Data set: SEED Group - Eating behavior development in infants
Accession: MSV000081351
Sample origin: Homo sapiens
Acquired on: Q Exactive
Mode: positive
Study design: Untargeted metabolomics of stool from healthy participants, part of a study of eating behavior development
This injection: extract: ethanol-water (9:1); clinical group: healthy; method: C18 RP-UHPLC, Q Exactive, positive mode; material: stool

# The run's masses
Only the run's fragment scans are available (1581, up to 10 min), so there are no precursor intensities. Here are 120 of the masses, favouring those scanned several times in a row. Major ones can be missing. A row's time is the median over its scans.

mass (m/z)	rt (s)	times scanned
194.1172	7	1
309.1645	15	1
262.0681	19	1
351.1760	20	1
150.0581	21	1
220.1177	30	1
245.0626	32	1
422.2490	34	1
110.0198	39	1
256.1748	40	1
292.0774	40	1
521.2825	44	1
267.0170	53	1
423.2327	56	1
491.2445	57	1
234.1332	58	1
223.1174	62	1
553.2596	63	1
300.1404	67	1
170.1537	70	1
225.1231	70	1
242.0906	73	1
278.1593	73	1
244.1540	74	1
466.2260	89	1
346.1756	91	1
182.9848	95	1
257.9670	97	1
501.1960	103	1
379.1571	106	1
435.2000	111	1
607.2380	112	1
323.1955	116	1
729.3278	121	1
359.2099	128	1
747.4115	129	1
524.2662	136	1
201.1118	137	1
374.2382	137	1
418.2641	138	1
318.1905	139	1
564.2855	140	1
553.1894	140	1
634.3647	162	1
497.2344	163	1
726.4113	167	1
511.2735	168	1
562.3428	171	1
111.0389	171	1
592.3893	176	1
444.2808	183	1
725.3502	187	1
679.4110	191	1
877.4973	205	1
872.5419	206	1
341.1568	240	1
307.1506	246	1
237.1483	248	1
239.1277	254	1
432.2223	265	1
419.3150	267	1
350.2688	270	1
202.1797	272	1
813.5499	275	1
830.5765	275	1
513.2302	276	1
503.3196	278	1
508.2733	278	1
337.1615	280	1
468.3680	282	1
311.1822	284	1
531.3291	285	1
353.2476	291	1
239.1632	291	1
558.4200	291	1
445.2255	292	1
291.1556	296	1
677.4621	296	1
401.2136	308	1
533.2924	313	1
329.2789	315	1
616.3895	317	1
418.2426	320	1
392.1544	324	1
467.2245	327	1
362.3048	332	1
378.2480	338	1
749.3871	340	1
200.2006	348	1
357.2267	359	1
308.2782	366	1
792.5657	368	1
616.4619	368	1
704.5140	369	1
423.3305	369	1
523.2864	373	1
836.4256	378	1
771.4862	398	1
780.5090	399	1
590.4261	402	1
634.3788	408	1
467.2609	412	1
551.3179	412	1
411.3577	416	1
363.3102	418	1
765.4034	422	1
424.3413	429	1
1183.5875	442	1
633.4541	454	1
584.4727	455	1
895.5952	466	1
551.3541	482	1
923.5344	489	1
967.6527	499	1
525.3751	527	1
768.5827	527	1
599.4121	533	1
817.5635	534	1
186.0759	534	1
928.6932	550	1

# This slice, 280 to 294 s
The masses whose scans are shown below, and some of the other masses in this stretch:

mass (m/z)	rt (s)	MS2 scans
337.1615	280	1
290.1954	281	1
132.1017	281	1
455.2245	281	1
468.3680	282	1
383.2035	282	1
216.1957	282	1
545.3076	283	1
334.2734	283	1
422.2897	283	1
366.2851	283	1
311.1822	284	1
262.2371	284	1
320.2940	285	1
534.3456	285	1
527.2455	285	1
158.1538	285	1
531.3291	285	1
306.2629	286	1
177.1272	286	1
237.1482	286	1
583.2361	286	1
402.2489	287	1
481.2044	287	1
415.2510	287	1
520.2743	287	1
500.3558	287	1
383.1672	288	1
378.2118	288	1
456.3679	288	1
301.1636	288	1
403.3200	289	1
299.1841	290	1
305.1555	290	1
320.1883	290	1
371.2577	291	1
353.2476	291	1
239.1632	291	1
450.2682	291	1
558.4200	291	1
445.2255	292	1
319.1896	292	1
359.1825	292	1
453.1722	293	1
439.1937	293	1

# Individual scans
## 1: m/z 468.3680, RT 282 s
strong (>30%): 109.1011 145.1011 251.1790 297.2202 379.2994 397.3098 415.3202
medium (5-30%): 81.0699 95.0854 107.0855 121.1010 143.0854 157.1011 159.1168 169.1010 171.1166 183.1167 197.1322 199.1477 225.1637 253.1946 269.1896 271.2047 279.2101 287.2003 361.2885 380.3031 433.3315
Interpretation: Likely formula C27H46O5 ([M+NH4]+, ion C27H50NO5+). Class: Steroids and steroid derivatives.
Annotated peaks:
81.0699 C6H9+
95.0854 C7H11+
107.0855 C8H11+
109.1011 C8H13+
121.1010 C9H13+
143.0854 C11H11+
145.1011 C11H13+
157.1011 C12H13+
159.1168 C12H15+
169.1010 C13H13+
171.1166 C13H15+
183.1167 C14H15+
197.1322 C15H17+
199.1477 C15H19+
225.1637 C17H21+
251.1790 C19H23+
253.1946 C19H25+
379.2994 C27H39O+
397.3098 C27H41O2+
415.3202 C27H43O3+
433.3315 C27H45O4+

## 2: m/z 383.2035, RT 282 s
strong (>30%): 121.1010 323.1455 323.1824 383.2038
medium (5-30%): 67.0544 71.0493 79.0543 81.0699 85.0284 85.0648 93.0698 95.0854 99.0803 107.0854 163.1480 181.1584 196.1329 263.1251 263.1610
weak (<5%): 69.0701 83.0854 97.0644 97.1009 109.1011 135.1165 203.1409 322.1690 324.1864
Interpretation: Likely formula C18H32O7 ([M+Na]+, ion C18H32NaO7+).
Annotated peaks:
67.0544 C5H7+
69.0701 C5H9+
71.0493 C4H7O+
79.0543 C6H7+
81.0699 C6H9+
83.0854 C6H11+
85.0284 C4H5O2+
85.0648 C5H9O+
93.0698 C7H9+
95.0854 C7H11+
97.0644 C6H9O+
97.1009 C7H13+
99.0803 C6H11O+
107.0854 C8H11+
109.1011 C8H13+
121.1010 C9H13+
135.1165 C10H15+
163.1480 C12H19+
181.1584 C12H21O+
203.1409 C12H20NaO+
263.1251 C13H20NaO4+
263.1610 C14H24NaO3+
323.1455 C15H24NaO6+
323.1824 C16H28NaO5+
383.2038 C18H32NaO7+ (precursor)

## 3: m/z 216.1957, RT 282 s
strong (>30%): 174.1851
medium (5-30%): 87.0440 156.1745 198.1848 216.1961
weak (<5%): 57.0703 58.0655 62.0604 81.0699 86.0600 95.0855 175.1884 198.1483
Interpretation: Composition C12H26NO2+; not identified further. Class: Carboxylic acids and derivatives.
Annotated peaks:
57.0703 C4H9+
87.0440 C4H7O2+
156.1745 C10H22N+
174.1851 C10H24NO+
198.1848 C12H24NO+
216.1961 C12H26NO2+ (precursor)

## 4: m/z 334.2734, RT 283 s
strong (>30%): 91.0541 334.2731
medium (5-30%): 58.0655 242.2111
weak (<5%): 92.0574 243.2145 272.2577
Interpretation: Likely formula C21H36NO2 ([M]+, ion C21H36NO2+). Class: Benzene and substituted derivatives.
Chance of each structure for C21H36NO2 [M]+:
C[N+](C)(CCCCCCCCCCCC(=O)O)Cc1ccccc1 (in silico) 0.20
not listed 0.80
Annotated peaks:
58.0655 C3H8N+
91.0541 C7H7+
242.2111 C14H28NO2+
334.2731 C21H36NO2+ (precursor)

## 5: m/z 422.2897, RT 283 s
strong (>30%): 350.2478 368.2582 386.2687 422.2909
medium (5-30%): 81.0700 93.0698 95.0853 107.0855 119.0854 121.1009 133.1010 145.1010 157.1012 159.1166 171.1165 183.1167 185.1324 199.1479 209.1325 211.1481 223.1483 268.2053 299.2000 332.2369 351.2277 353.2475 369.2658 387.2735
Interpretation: Composition C24H40NO5+; not identified further. Class: Steroids and steroid derivatives.
Annotated peaks:
81.0700 C6H9+
93.0698 C7H9+
95.0853 C7H11+
107.0855 C8H11+
119.0854 C9H11+
121.1009 C9H13+
145.1010 C11H13+
157.1012 C12H13+
159.1166 C12H15+
171.1165 C13H15+
183.1167 C14H15+
185.1324 C14H17+
199.1479 C15H19+
209.1325 C16H17+
211.1481 C16H19+
223.1483 C17H19+
332.2369 C24H30N+
350.2478 C24H32NO+
368.2582 C24H34NO2+
369.2658 C24H35NO2+•
386.2687 C24H36NO3+
422.2909 C24H40NO5+ (precursor)

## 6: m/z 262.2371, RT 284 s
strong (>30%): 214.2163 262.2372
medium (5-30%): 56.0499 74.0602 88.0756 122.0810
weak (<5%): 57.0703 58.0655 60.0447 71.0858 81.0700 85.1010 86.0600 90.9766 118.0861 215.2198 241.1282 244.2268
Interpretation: Composition C14H32NO3+; not identified further.
Annotated peaks:
56.0499 C3H6N+
57.0703 C4H9+
58.0655 C3H8N+
74.0602 C3H8NO+
85.1010 C6H13+
88.0756 C4H10NO+
118.0861 C5H12NO2+
122.0810 C4H12NO3+
214.2163 C13H28NO+
244.2268 C14H30NO2+
262.2372 C14H32NO3+ (precursor)

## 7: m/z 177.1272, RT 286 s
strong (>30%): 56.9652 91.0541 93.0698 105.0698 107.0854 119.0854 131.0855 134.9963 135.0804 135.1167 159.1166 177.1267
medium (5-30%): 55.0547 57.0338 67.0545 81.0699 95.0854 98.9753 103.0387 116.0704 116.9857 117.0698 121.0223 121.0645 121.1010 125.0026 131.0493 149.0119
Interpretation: Composition C12H17O+; not identified further.
Annotated peaks:
55.0547 C4H7+
57.0338 C3H5O+
67.0545 C5H7+
81.0699 C6H9+
91.0541 C7H7+
93.0698 C7H9+
95.0854 C7H11+
105.0698 C8H9+
107.0854 C8H11+
117.0698 C9H9+
119.0854 C9H11+
121.0645 C8H9O+
121.1010 C9H13+
131.0855 C10H11+
135.0804 C9H11O+
135.1167 C10H15+
159.1166 C12H15+
177.1267 C12H17O+ (precursor)

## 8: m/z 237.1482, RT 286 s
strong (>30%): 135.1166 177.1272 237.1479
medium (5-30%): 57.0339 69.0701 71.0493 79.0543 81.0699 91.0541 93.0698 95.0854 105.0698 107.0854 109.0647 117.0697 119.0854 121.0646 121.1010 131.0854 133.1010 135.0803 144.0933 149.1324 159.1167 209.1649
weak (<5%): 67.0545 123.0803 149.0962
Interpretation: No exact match. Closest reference: Jasmonic acid, CCC=CCC1C(=O)CCC1CC(=O)O ([M+H]+ 211.1329), shifted by +26.0157 (+C2H2). Formula C14H20O3, [M+H]+. The formula is firmer than the structure.
Annotated peaks:
57.0339 C3H5O+
67.0545 C5H7+
69.0701 C5H9+
71.0493 C4H7O+
79.0543 C6H7+
81.0699 C6H9+
91.0541 C7H7+
93.0698 C7H9+
95.0854 C7H11+
105.0698 C8H9+
107.0854 C8H11+
109.0647 C7H9O+
117.0697 C9H9+
119.0854 C9H11+
121.0646 C8H9O+
121.1010 C9H13+
123.0803 C8H11O+
131.0854 C10H11+
135.0803 C9H11O+
135.1166 C10H15+
149.0962 C10H13O+
149.1324 C11H17+
159.1167 C12H15+
177.1272 C12H17O+
237.1479 C14H21O3+ (precursor)

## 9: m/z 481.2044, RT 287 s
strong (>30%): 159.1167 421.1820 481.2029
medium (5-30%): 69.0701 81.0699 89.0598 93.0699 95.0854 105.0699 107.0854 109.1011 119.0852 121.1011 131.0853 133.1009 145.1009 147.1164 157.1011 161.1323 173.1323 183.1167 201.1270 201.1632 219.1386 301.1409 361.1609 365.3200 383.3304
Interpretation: Likely formula C22H34O10 ([M+Na]+, ion C22H34NaO10+).
Annotated peaks:
69.0701 C5H9+
81.0699 C6H9+
89.0598 C4H9O2+
93.0699 C7H9+
95.0854 C7H11+
105.0699 C8H9+
107.0854 C8H11+
109.1011 C8H13+
119.0852 C9H11+
121.1011 C9H13+
131.0853 C10H11+
145.1009 C11H13+
147.1164 C11H15+
157.1011 C12H13+
159.1167 C12H15+
161.1323 C12H17+
173.1323 C13H17+
183.1167 C14H15+
201.1270 C14H17O+
201.1632 C15H21+
219.1386 C14H19O2+
301.1409 C16H22NaO4+
361.1609 C18H26NaO6+
421.1820 C20H30NaO8+
481.2029 C22H34NaO10+ (precursor)

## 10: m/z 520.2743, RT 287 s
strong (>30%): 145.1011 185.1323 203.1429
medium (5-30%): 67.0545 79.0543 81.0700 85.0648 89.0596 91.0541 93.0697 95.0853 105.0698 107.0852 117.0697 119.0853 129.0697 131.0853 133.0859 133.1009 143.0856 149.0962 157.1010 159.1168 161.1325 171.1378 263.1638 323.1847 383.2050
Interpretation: Likely formula C24H38O11 ([M+NH4]+, ion C24H42NO11+).
Annotated peaks:
67.0545 C5H7+
79.0543 C6H7+
81.0700 C6H9+
85.0648 C5H9O+
89.0596 C4H9O2+
91.0541 C7H7+
93.0697 C7H9+
95.0853 C7H11+
105.0698 C8H9+
107.0852 C8H11+
117.0697 C9H9+
119.0853 C9H11+
129.0697 C10H9+
131.0853 C10H11+
143.0856 C11H11+
145.1011 C11H13+
149.0962 C10H13O+
157.1010 C12H13+
159.1168 C12H15+
161.1325 C12H17+
171.1378 C10H19O2+
185.1323 C14H17+
203.1429 C14H19O+
263.1638 C16H23O3+
323.1847 C18H27O5+
383.2050 C20H31O7+

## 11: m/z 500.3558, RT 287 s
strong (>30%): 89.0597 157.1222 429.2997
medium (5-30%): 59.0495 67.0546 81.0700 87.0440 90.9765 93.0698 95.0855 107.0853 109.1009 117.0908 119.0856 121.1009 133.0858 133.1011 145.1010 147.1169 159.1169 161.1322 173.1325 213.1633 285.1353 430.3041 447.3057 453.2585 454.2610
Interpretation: Likely formula C27H46O7 ([M+NH4]+, ion C27H50NO7+). Class: Steroids and steroid derivatives.
Annotated peaks:
59.0495 C3H7O+
67.0546 C5H7+
81.0700 C6H9+
87.0440 C4H7O2+
93.0698 C7H9+
95.0855 C7H11+
107.0853 C8H11+
109.1009 C8H13+
117.0908 C6H13O2+
119.0856 C9H11+
121.1009 C9H13+
145.1010 C11H13+
147.1169 C11H15+
157.1222 C9H17O2+
159.1169 C12H15+
161.1322 C12H17+
173.1325 C13H17+
213.1633 C16H21+
429.2997 C27H41O4+

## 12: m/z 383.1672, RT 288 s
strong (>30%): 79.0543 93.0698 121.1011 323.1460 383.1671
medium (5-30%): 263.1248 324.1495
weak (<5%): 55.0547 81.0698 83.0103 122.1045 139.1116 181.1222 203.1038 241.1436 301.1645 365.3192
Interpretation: Likely formula C17H28O8 ([M+Na]+, ion C17H28NaO8+). Class: Carboxylic acids and derivatives.
Chance of each structure for C17H28O8 [M+Na]+:
4,6,8-triacetyloxynonan-2-yl acetate, CC(=O)OC(C)CC(CC(CC(C)OC(C)=O)OC(C)=O)OC(C)=O 0.06
[(2R,3R,4R,5S)-3,4,5-triacetyloxynonan-2-yl] acetate, CCCCC(OC(C)=O)C(OC(C)=O)C(OC(C)=O)C(C)OC(C)=O 0.04
not listed 0.90
Annotated peaks:
79.0543 C6H7+
83.0103 C2H4NaO2+
93.0698 C7H9+
121.1011 C9H13+
139.1116 C9H15O+
263.1248 C13H20NaO4+
323.1460 C15H24NaO6+
383.1671 C17H28NaO8+ (precursor)

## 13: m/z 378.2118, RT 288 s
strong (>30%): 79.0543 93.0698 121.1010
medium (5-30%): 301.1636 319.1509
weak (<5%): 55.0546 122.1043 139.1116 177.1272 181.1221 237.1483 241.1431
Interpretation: Elutes with scan 12, and together they fit one molecule, C17H28O8, as [M+Na]+ there and [M+NH4]+ here. So this ion is probably C17H32NO8+.
Chance of each structure for C17H28O8 [M+NH4]+:
4,6,8-triacetyloxynonan-2-yl acetate, CC(=O)OC(C)CC(CC(CC(C)OC(C)=O)OC(C)=O)OC(C)=O 0.21
[5-acetyloxy-3,3-bis(2-acetyloxyethyl)pentyl] acetate, CC(=O)OCCC(CCOC(C)=O)(CCOC(C)=O)CCOC(C)=O 0.14
[(2R,3R,4R,5S)-3,4,5-triacetyloxynonan-2-yl] acetate, CCCCC(OC(C)=O)C(OC(C)=O)C(OC(C)=O)C(C)OC(C)=O 0.06
not listed 0.59
Annotated peaks:
79.0543 C6H7+
93.0698 C7H9+
121.1010 C9H13+
237.1483 C14H21O3+
301.1636 C15H25O6+

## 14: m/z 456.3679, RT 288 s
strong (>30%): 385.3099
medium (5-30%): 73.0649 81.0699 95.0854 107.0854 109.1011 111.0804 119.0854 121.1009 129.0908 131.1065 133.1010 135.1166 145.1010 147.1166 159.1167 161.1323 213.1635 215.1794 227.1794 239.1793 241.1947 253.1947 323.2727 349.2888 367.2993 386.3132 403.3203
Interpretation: [M+NH4]+ of C26H46O5; a weak lead is CC(O)C(O)CCC(C)C1CCC2C3C(O)CC4CC(O)CCC4(C)C3CC(O)C12C or something close to it. Class: Steroids and steroid derivatives.
Chance of each structure for C26H46O5 [M+NH4]+:
CC(O)C(O)CCC(C)C1CCC2C3C(O)CC4CC(O)CCC4(C)C3CC(O)C12C 0.22
CC(CCC(O)CCO)C1CCC2C3C(O)CC4CC(O)CCC4(C)C3CC(O)C12C 0.13
not listed 0.65
Annotated peaks:
73.0649 C4H9O+
81.0699 C6H9+
95.0854 C7H11+
107.0854 C8H11+
109.1011 C8H13+
111.0804 C7H11O+
119.0854 C9H11+
121.1009 C9H13+
129.0908 C7H13O2+
131.1065 C7H15O2+
135.1166 C10H15+
145.1010 C11H13+
147.1166 C11H15+
159.1167 C12H15+
161.1323 C12H17+
213.1635 C16H21+
215.1794 C16H23+
227.1794 C17H23+
239.1793 C18H23+
241.1947 C18H25+
323.2727 C24H35+
367.2993 C26H39O+
385.3099 C26H41O2+
403.3203 C26H43O3+

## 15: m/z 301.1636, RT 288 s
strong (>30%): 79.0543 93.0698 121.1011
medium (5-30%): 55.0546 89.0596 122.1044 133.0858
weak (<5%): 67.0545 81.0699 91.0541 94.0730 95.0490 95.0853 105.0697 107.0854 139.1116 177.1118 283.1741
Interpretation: Likely formula C15H24O6 ([M+H]+, ion C15H25O6+).
Annotated peaks:
55.0546 C4H7+
79.0543 C6H7+
89.0596 C4H9O2+
93.0698 C7H9+
121.1011 C9H13+

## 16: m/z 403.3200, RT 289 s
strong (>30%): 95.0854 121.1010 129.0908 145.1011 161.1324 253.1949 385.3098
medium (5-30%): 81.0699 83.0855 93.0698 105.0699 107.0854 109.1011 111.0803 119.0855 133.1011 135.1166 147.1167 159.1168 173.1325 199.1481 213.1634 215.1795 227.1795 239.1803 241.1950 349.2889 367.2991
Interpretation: Appears at about the same time as scan 14, and the two masses fit one molecule, C26H46O5, as [M+NH4]+ there and [M+H-2H2O]+ here. That would make the ion C26H43O3+.
Annotated peaks:
81.0699 C6H9+
83.0855 C6H11+
93.0698 C7H9+
95.0854 C7H11+
105.0699 C8H9+
107.0854 C8H11+
109.1011 C8H13+
111.0803 C7H11O+
119.0855 C9H11+
121.1010 C9H13+
129.0908 C7H13O2+
135.1166 C10H15+
145.1011 C11H13+
147.1167 C11H15+
159.1168 C12H15+
161.1324 C12H17+
173.1325 C13H17+
199.1481 C15H19+
213.1634 C16H21+
215.1795 C16H23+
227.1795 C17H23+
241.1950 C18H25+
349.2889 C26H37+
367.2991 C26H39O+
385.3098 C26H41O2+

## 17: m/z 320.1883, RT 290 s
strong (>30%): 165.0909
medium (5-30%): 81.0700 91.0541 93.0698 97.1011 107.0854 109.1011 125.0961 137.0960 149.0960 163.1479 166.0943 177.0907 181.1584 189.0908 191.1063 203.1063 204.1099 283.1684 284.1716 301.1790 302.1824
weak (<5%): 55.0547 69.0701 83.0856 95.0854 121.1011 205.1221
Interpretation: Composition C15H30NO4S+; not identified further. Class: Carboxylic acids and derivatives. A better scan would help confirm this.
Annotated peaks:
55.0547 C4H7+
69.0701 C5H9+
81.0700 C6H9+
83.0856 C6H11+
91.0541 C7H7+
93.0698 C7H9+
95.0854 C7H11+
97.1011 C7H13+
107.0854 C8H11+
109.1011 C8H13+
121.1011 C9H13+
125.0961 C8H13O+
137.0960 C9H13O+
149.0960 C10H13O+
163.1479 C12H19+
165.0909 C10H13O2+
181.1584 C12H21O+
191.1063 C12H15O2+
205.1221 C13H17O2+

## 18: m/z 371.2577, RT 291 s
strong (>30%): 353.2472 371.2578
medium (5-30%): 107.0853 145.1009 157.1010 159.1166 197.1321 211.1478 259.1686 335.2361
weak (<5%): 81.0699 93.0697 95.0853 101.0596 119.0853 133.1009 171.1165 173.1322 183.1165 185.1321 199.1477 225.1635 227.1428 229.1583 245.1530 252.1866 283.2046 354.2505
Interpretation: Composition C24H35O3+; not identified further. Class: Steroids and steroid derivatives.
Annotated peaks:
81.0699 C6H9+
93.0697 C7H9+
95.0853 C7H11+
101.0596 C5H9O2+
107.0853 C8H11+
119.0853 C9H11+
145.1009 C11H13+
157.1010 C12H13+
159.1166 C12H15+
171.1165 C13H15+
173.1322 C13H17+
183.1165 C14H15+
185.1321 C14H17+
197.1321 C15H17+
199.1477 C15H19+
211.1478 C16H19+
225.1635 C17H21+
227.1428 C16H19O+
229.1583 C16H21O+
245.1530 C16H21O2+
259.1686 C17H23O2+
283.2046 C20H27O+
335.2361 C24H31O+
353.2472 C24H33O2+
371.2578 C24H35O3+ (precursor)

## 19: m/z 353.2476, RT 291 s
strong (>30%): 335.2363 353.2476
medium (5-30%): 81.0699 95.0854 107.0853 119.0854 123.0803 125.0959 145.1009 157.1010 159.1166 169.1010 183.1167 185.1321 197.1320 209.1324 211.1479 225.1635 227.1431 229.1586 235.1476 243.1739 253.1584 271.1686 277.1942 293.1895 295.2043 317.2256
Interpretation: Composition C24H33O2+; not identified further.
Annotated peaks:
81.0699 C6H9+
95.0854 C7H11+
107.0853 C8H11+
119.0854 C9H11+
123.0803 C8H11O+
125.0959 C8H13O+
145.1009 C11H13+
157.1010 C12H13+
159.1166 C12H15+
169.1010 C13H13+
183.1167 C14H15+
185.1321 C14H17+
197.1320 C15H17+
209.1324 C16H17+
211.1479 C16H19+
225.1635 C17H21+
227.1431 C16H19O+
229.1586 C16H21O+
235.1476 C18H19+
243.1739 C17H23O+
253.1584 C18H21O+
271.1686 C18H23O2+
277.1942 C21H25+
293.1895 C21H25O+
295.2043 C21H27O+
317.2256 C24H29+
335.2363 C24H31O+
353.2476 C24H33O2+ (precursor)

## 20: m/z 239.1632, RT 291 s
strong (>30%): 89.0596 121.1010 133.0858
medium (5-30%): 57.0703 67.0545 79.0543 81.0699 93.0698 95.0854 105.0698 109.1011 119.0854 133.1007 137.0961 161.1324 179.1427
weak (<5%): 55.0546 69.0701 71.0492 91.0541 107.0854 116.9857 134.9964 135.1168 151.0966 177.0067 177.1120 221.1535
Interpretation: Composition C14H23O3+; not identified further.
Annotated peaks:
57.0703 C4H9+
67.0545 C5H7+
79.0543 C6H7+
81.0699 C6H9+
93.0698 C7H9+
95.0854 C7H11+
105.0698 C8H9+
107.0854 C8H11+
109.1011 C8H13+
119.0854 C9H11+
121.1010 C9H13+
135.1168 C10H15+
137.0961 C9H13O+
161.1324 C12H17+
179.1427 C12H19O+

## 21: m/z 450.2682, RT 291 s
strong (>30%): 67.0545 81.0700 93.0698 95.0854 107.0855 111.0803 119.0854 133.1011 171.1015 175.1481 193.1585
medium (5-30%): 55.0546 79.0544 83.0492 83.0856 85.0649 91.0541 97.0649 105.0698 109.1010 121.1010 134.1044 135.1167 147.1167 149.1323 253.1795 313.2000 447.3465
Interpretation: Likely formula C21H36O9 ([M+NH4]+, ion C21H40NO9+). Class: Carboxylic acids and derivatives.
Annotated peaks:
55.0546 C4H7+
67.0545 C5H7+
79.0544 C6H7+
81.0700 C6H9+
83.0492 C5H7O+
83.0856 C6H11+
85.0649 C5H9O+
91.0541 C7H7+
93.0698 C7H9+
95.0854 C7H11+
97.0649 C6H9O+
105.0698 C8H9+
107.0855 C8H11+
109.1010 C8H13+
111.0803 C7H11O+
119.0854 C9H11+
121.1010 C9H13+
135.1167 C10H15+
147.1167 C11H15+
149.1323 C11H17+
171.1015 C9H15O3+
175.1481 C13H19+
193.1585 C13H21O+
253.1795 C15H25O3+
313.2000 C17H29O5+

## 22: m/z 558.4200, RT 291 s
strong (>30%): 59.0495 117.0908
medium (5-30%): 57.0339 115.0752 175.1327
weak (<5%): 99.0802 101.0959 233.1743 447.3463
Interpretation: PPG (9), CC(O)COC(C)COC(C)COC(C)COC(C)COC(C)COC(C)COC(C)COC(C)CO; C27H56O10, [M+NH4]+. No standard was run. Class: Organooxygen compounds.
Chance of each structure for C27H56O10 [M+NH4]+:
PPG (9), CC(O)COC(C)COC(C)COC(C)COC(C)COC(C)COC(C)COC(C)COC(C)CO 0.97
not listed 0.03
Annotated peaks:
57.0339 C3H5O+
59.0495 C3H7O+
115.0752 C6H11O2+
117.0908 C6H13O2+
175.1327 C9H19O3+
233.1743 C12H25O4+

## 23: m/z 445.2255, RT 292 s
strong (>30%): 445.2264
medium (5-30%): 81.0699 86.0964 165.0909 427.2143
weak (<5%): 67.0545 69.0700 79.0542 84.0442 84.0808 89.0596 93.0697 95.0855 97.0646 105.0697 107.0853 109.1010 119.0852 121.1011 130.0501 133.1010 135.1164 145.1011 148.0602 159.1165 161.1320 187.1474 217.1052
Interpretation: Candidate ion formulas, none certain: C17H34N4NaO8+, score 0.19. Neutral losses: H2O to 427.2143. Fragments with one fitting formula: 161.1320 C12H17+, 159.1165 C12H15+, 145.1011 C11H13+, 135.1164 C10H15+, 130.0501 C5H8NO3+, 121.1011 C9H13+, 119.0852 C9H11+, 109.1010 C8H13+, 107.0853 C8H11+, 105.0697 C8H9+, 97.0646 C6H9O+, 95.0855 C7H11+, 93.0697 C7H9+, 89.0596 C4H9O2+, 86.0964 C5H12N+, 84.0808 C5H10N+, 84.0442 C4H6NO+, 81.0699 C6H9+, 79.0542 C6H7+, 69.0700 C5H9+, 67.0545 C5H7+. Possible markers: 89.0596 (polyethylene glycol unit), 86.0964 (leucine or isoleucine immonium), 84.0808 (lysine or pipecolate immonium).

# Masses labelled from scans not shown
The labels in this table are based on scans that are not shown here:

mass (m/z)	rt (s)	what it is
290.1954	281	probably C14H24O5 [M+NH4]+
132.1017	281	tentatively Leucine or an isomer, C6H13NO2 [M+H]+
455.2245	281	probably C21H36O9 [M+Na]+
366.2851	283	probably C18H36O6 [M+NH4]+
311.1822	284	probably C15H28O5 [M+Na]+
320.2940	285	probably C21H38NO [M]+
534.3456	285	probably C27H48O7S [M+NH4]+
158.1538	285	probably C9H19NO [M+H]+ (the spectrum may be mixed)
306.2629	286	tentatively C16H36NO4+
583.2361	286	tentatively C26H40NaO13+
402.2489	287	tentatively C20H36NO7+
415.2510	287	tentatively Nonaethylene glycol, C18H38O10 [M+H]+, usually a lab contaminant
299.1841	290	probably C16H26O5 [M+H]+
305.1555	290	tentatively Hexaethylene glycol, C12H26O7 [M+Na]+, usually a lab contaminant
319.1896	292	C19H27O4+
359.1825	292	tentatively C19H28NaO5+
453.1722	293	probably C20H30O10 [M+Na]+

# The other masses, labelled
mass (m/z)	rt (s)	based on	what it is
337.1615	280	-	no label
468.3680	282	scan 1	probably C27H46O5 [M+NH4]+
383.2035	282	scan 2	probably C18H32O7 [M+Na]+
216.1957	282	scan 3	C12H26NO2+
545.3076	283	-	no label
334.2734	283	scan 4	probably C21H36NO2 [M]+
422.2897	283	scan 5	C24H40NO5+
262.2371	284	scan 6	C14H32NO3+
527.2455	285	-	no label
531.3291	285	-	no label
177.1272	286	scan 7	C12H17O+
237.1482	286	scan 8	probably C14H20O3 [M+H]+
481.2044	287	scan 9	probably C22H34O10 [M+Na]+
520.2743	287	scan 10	probably C24H38O11 [M+NH4]+
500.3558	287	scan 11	probably C27H46O7 [M+NH4]+
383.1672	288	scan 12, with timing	probably [M+Na]+ of the molecule that gives 378.2118 (C17H28O8)
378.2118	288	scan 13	probably C17H28O8 [M+NH4]+
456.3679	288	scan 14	tentatively CC(O)C(O)CCC(C)C1CCC2C3C(O)CC4CC(O)CCC4(C)C3CC(O)C12C or an isomer, C26H46O5 [M+NH4]+
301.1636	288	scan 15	probably C15H24O6 [M+H]+
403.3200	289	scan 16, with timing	probably [M+H-2H2O]+ of the molecule that gives 456.3679 (C26H46O5)
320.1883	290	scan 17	probably C15H30NO4S+
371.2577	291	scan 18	C24H35O3+
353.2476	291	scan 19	C24H33O2+
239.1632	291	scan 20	C14H23O3+
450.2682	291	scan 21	probably C21H36O9 [M+NH4]+
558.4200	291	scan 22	PPG (9), C27H56O10 [M+NH4]+, usually a lab contaminant
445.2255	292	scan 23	no label
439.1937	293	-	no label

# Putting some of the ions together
- At 288 s, 2 masses probably come from one molecule, C17H28O8: 378.2118 [M+NH4]+ and 383.1672 [M+Na]+.
- At 288 s, 2 masses probably come from one molecule, tentatively CC(O)C(O)CCC(C)C1CCC2C3C(O)CC4CC(O)CCC4(C)C3CC(O)C12C or an isomer (C26H46O5): 456.3679 [M+NH4]+ and 403.3200 [M+H-2H2O]+.